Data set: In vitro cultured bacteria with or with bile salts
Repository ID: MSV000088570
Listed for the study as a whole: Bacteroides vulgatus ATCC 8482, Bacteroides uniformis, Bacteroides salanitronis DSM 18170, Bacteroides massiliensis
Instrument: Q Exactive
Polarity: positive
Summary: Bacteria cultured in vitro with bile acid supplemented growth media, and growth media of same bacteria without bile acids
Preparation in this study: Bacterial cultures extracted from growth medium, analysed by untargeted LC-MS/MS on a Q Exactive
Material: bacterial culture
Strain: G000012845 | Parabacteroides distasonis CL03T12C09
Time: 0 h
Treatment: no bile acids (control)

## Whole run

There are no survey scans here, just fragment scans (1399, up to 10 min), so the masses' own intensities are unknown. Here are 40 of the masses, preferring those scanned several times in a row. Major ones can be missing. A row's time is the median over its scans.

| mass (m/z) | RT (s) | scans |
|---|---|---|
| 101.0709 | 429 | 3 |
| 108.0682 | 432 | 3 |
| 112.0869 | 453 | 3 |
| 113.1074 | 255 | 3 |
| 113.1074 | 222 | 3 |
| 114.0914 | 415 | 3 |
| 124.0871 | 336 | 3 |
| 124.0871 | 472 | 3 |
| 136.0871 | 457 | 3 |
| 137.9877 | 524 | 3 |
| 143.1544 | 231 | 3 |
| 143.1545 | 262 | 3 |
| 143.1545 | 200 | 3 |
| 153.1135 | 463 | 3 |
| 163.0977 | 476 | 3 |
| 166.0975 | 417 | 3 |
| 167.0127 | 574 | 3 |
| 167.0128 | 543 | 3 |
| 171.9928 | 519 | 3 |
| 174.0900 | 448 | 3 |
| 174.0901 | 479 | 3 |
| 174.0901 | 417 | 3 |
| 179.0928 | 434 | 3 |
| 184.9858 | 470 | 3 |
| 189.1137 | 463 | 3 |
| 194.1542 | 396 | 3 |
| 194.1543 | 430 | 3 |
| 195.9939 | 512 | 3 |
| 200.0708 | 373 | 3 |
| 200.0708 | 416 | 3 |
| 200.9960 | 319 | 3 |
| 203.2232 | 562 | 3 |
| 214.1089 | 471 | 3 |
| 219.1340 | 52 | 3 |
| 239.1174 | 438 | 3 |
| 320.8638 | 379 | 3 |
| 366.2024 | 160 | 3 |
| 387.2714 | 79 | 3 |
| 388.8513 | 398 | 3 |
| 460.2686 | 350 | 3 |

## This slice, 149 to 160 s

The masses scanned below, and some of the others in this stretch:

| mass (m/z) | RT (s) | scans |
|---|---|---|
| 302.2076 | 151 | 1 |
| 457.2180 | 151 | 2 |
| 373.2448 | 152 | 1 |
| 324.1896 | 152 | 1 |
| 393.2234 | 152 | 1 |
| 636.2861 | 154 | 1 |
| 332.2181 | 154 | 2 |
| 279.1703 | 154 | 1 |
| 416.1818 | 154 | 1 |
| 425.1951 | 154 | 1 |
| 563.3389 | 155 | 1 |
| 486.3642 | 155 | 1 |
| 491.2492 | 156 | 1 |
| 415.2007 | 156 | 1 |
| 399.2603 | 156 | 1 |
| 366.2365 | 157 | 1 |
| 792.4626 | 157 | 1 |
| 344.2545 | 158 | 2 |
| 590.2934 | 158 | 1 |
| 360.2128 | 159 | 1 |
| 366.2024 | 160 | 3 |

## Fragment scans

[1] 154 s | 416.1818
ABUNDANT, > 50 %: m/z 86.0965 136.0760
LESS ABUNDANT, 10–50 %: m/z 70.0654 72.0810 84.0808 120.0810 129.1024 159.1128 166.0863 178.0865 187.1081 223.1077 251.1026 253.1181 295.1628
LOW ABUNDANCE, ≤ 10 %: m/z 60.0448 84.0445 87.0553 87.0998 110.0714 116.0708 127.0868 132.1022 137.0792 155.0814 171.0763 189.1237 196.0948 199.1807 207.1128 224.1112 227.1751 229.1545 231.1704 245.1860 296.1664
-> [M+H]+ of C21H25N3O6; a weak lead is Tyr-Ser-Phe, NC(Cc1ccc(O)cc1)C(=O)NC(CO)C(=O)NC(Cc1ccccc1)C(=O)O or something close to it.
Structure candidates for C21H25N3O6 [M+H]+, most likely first: Tyr-Ser-Phe, NC(Cc1ccc(O)cc1)C(=O)NC(CO)C(=O)NC(Cc1ccccc1)C(=O)O (23%); Ser-Tyr-Phe, NC(CO)C(=O)NC(Cc1ccc(O)cc1)C(=O)NC(Cc1ccccc1)C(=O)O (5%); none of these (72%)
Assigned peaks: 253.1181 C12H17N2O4+; 251.1026 C12H15N2O4+; 229.1545 C11H21N2O3+; 223.1077 C11H15N2O3+; 207.1128 C11H15N2O2+; 187.1081 C8H15N2O3+; 178.0865 C10H12NO2+; 171.0763 C7H11N2O3+; 166.0863 C9H12NO2+; 159.1128 C7H15N2O2+; 136.0760 C8H10NO+; 132.1022 C6H14NO2+; 129.1024 C6H13N2O+; 120.0810 C8H10N+; 116.0708 C5H10NO2+; 110.0714 C5H8N3+; 86.0965 C5H12N+; 84.0808 C5H10N+; 72.0810 C4H10N+; 70.0654 C4H8N+; 60.0448 C2H6NO+

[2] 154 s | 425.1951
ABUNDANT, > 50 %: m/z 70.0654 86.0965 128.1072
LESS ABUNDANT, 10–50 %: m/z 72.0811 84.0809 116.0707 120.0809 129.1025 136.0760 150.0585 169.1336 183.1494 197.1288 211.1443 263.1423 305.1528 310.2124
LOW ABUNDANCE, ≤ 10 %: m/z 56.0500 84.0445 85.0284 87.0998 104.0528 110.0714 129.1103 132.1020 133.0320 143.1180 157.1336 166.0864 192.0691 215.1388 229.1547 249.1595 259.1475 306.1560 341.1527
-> Ion C17H33N2O8S+, likely [M+H]+ of C17H32N2O8S; structure open.
Assigned peaks: 305.1528 C13H25N2O4S+; 263.1423 C11H23N2O3S+; 259.1475 C12H23N2O2S+; 249.1595 C14H21N2O2+; 229.1547 C11H21N2O3+; 215.1388 C10H19N2O3+; 211.1443 C11H19N2O2+; 197.1288 C10H17N2O2+; 192.0691 C7H14NO3S+; 183.1494 C10H19N2O+; 169.1336 C9H17N2O+; 157.1336 C8H17N2O+; 150.0585 C5H12NO2S+; 143.1180 C7H15N2O+; 136.0760 C8H10NO+; 132.1020 C6H14NO2+; 129.1025 C6H13N2O+; 128.1072 C7H14NO+; 120.0809 C8H10N+; 116.0707 C5H10NO2+; 104.0528 C4H10NS+; 86.0965 C5H12N+; 85.0284 C4H5O2+; 84.0809 C5H10N+; 84.0445 C4H6NO+; 72.0811 C4H10N+; 70.0654 C4H8N+; 56.0500 C3H6N+

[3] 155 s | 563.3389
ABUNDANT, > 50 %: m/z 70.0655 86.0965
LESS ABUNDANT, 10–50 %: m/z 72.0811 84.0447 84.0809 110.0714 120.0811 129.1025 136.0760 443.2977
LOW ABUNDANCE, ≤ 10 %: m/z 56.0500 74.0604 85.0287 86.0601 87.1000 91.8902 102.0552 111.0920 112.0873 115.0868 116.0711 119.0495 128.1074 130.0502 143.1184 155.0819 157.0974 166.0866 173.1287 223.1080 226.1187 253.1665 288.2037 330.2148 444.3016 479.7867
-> Candidate ion formulas, none certain: C24H47N6O9+ 0.13. Fragments with one fitting formula: 155.0819 C7H11N2O2+, 143.1184 C7H15N2O+, 136.0760 C8H10NO+, 129.1025 C6H13N2O+, 128.1074 C7H14NO+, 120.0811 C8H10N+, 116.0711 C5H10NO2+, 110.0714 C5H8N3+, 102.0552 C4H8NO2+, 86.0965 C5H12N+, 85.0287 C4H5O2+, 84.0809 C5H10N+, 84.0447 C4H6NO+, 74.0604 C3H8NO+, 72.0811 C4H10N+, 70.0655 C4H8N+, 56.0500 C3H6N+. Possible markers: 136.0760 (tyrosine immonium), 120.0811 (phenylalanine immonium), 110.0714 (histidine immonium).

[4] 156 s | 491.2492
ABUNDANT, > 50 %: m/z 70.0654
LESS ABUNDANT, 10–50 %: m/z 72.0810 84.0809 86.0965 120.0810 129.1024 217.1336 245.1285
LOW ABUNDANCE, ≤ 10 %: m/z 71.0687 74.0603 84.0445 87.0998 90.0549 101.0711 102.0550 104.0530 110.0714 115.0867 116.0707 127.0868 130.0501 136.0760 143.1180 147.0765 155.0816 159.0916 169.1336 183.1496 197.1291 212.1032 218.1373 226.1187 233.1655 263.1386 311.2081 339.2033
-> Tentative composition C24H35N4O7+.
Assigned peaks: 339.2033 C16H27N4O4+; 263.1386 C14H19N2O3+; 245.1285 C14H17N2O2+; 226.1187 C10H16N3O3+; 217.1336 C13H17N2O+; 155.0816 C7H11N2O2+; 147.0765 C5H11N2O3+; 136.0760 C8H10NO+; 129.1024 C6H13N2O+; 120.0810 C8H10N+; 110.0714 C5H8N3+; 90.0549 C3H8NO2+; 86.0965 C5H12N+; 84.0809 C5H10N+; 84.0445 C4H6NO+; 72.0810 C4H10N+; 70.0654 C4H8N+

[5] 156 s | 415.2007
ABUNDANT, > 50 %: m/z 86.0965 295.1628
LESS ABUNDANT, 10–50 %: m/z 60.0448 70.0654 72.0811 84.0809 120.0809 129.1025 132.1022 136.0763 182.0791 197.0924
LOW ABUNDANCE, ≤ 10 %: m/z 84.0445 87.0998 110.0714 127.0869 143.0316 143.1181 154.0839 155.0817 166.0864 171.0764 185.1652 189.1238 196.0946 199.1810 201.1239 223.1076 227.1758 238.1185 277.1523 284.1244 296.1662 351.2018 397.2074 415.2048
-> Fragments with one fitting formula: 171.0764 C7H11N2O3+, 136.0763 C8H10NO+, 132.1022 C6H14NO2+, 129.1025 C6H13N2O+, 127.0869 C6H11N2O+, 120.0809 C8H10N+, 110.0714 C5H8N3+, 86.0965 C5H12N+, 84.0809 C5H10N+, 72.0811 C4H10N+, 70.0654 C4H8N+, 60.0448 C2H6NO+. Possible markers: 86.0965 (leucine or isoleucine immonium), 70.0654 (proline immonium).

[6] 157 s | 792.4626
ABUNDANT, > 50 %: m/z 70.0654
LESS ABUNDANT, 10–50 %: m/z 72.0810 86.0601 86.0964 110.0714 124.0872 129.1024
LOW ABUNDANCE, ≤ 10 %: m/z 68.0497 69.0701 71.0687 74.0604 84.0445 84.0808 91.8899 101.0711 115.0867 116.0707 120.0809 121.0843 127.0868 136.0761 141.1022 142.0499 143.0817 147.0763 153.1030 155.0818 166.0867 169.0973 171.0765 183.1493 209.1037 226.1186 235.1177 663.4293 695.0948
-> Ion C37H62N9O10+, likely [M+NH4]+ of C37H58N8O10; structure open.
Assigned peaks: 183.1493 C10H19N2O+; 171.0765 C7H11N2O3+; 155.0818 C7H11N2O2+; 143.0817 C6H11N2O2+; 136.0761 C8H10NO+; 129.1024 C6H13N2O+; 127.0868 C6H11N2O+; 124.0872 C6H10N3+; 120.0809 C8H10N+; 110.0714 C5H8N3+; 86.0964 C5H12N+; 86.0601 C4H8NO+; 84.0808 C5H10N+; 84.0445 C4H6NO+; 72.0810 C4H10N+; 70.0654 C4H8N+; 68.0497 C4H6N+

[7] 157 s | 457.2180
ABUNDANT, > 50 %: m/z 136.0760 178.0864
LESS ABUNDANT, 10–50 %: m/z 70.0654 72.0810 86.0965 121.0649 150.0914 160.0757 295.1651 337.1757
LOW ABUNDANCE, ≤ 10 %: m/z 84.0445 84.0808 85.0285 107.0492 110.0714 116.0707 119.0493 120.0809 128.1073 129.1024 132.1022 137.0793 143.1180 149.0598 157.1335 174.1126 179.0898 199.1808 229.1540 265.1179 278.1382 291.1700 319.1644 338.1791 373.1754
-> Ion C21H33N2O9+, likely [M+H]+ of C21H32N2O9; structure open. Class: Carboxylic acids and derivatives.
Assigned peaks: 373.1754 C20H25N2O5+; 337.1757 C17H25N2O5+; 295.1651 C15H23N2O4+; 178.0864 C10H12NO2+; 174.1126 C8H16NO3+; 160.0757 C10H10NO+; 157.1335 C8H17N2O+; 150.0914 C9H12NO+; 136.0760 C8H10NO+; 132.1022 C6H14NO2+; 129.1024 C6H13N2O+; 121.0649 C8H9O+; 120.0809 C8H10N+; 86.0965 C5H12N+; 85.0285 C4H5O2+; 84.0808 C5H10N+; 72.0810 C4H10N+; 70.0654 C4H8N+

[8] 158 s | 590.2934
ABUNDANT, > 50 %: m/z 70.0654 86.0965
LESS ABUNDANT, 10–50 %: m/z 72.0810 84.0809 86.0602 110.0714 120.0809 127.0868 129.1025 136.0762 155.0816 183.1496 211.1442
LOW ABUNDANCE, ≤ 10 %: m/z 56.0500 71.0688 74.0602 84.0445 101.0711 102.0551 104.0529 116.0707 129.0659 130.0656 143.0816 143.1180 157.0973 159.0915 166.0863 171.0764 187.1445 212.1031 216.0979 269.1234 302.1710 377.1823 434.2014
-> Tentative composition C27H40N7O8+.
Assigned peaks: 377.1823 C18H25N4O5+; 302.1710 C13H24N3O5+; 216.0979 C8H14N3O4+; 212.1031 C9H14N3O3+; 211.1442 C11H19N2O2+; 183.1496 C10H19N2O+; 171.0764 C7H11N2O3+; 166.0863 C9H12NO2+; 155.0816 C7H11N2O2+; 143.0816 C6H11N2O2+; 136.0762 C8H10NO+; 129.1025 C6H13N2O+; 127.0868 C6H11N2O+; 120.0809 C8H10N+; 116.0707 C5H10NO2+; 110.0714 C5H8N3+; 86.0965 C5H12N+; 86.0602 C4H8NO+; 84.0809 C5H10N+; 84.0445 C4H6NO+; 74.0602 C3H8NO+; 72.0810 C4H10N+; 70.0654 C4H8N+

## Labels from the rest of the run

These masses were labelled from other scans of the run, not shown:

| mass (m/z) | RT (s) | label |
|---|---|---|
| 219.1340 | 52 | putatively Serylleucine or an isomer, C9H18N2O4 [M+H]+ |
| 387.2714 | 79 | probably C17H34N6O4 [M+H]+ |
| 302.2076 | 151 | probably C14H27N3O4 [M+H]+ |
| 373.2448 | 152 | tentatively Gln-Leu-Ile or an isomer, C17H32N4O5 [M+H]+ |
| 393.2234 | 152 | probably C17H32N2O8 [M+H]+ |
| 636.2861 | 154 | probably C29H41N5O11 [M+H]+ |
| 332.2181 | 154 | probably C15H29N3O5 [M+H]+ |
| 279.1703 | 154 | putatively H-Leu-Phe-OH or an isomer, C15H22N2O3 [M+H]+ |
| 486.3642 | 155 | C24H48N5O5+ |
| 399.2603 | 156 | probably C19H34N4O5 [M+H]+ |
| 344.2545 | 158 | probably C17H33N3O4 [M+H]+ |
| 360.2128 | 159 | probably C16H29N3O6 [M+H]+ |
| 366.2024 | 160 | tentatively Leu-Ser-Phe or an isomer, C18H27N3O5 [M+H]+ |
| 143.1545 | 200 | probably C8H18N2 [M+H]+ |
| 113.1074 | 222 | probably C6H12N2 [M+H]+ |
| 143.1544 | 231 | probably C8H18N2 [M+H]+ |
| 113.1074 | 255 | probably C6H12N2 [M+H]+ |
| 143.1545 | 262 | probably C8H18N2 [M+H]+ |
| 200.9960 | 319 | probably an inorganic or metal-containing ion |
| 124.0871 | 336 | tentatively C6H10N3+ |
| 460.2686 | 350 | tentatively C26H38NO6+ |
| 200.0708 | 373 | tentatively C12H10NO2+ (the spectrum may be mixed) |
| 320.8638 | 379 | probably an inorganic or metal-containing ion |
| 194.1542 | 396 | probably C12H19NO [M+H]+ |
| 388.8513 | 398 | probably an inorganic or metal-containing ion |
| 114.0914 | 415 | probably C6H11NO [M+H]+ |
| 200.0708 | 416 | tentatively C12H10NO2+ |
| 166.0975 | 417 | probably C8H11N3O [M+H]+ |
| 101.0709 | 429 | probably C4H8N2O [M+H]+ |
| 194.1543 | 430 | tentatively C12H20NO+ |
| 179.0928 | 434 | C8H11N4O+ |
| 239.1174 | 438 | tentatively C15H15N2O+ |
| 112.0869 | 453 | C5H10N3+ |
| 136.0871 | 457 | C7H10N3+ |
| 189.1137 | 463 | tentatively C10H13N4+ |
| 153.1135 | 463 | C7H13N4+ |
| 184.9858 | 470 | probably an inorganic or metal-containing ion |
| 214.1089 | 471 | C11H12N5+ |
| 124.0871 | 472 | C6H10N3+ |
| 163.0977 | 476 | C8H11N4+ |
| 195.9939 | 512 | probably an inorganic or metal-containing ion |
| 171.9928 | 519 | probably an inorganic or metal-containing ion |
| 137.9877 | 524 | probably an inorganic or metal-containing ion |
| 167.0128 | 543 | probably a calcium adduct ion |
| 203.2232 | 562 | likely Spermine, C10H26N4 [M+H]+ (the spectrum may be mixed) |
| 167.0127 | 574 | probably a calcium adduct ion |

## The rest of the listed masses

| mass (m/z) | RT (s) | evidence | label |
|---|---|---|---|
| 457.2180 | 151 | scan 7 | probably C21H32N2O9 [M+H]+ |
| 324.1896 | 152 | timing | probably [M+Na]+ of the molecule that gives 302.2076 (C14H27N3O4) |
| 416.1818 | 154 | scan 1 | tentatively Tyr-Ser-Phe or an isomer, C21H25N3O6 [M+H]+ |
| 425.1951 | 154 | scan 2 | probably C17H32N2O8S [M+H]+ |
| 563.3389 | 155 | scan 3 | unknown |
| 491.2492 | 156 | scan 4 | tentatively C24H35N4O7+ |
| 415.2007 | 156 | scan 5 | unknown |
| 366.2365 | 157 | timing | probably [M+Na]+ of the molecule that gives 344.2545 (C17H33N3O4) |
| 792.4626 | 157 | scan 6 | probably C37H58N8O10 [M+NH4]+ |
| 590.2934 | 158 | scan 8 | tentatively C27H40N7O8+ |
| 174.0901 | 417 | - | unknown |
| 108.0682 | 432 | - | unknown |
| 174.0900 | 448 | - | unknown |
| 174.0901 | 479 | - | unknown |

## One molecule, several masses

- At 151 s, 2 masses probably come from one molecule, C14H27N3O4: 302.2076 [M+H]+ and 324.1896 [M+Na]+.
- At 158 s, 2 masses probably come from one molecule, C17H33N3O4: 344.2545 [M+H]+ and 366.2365 [M+Na]+.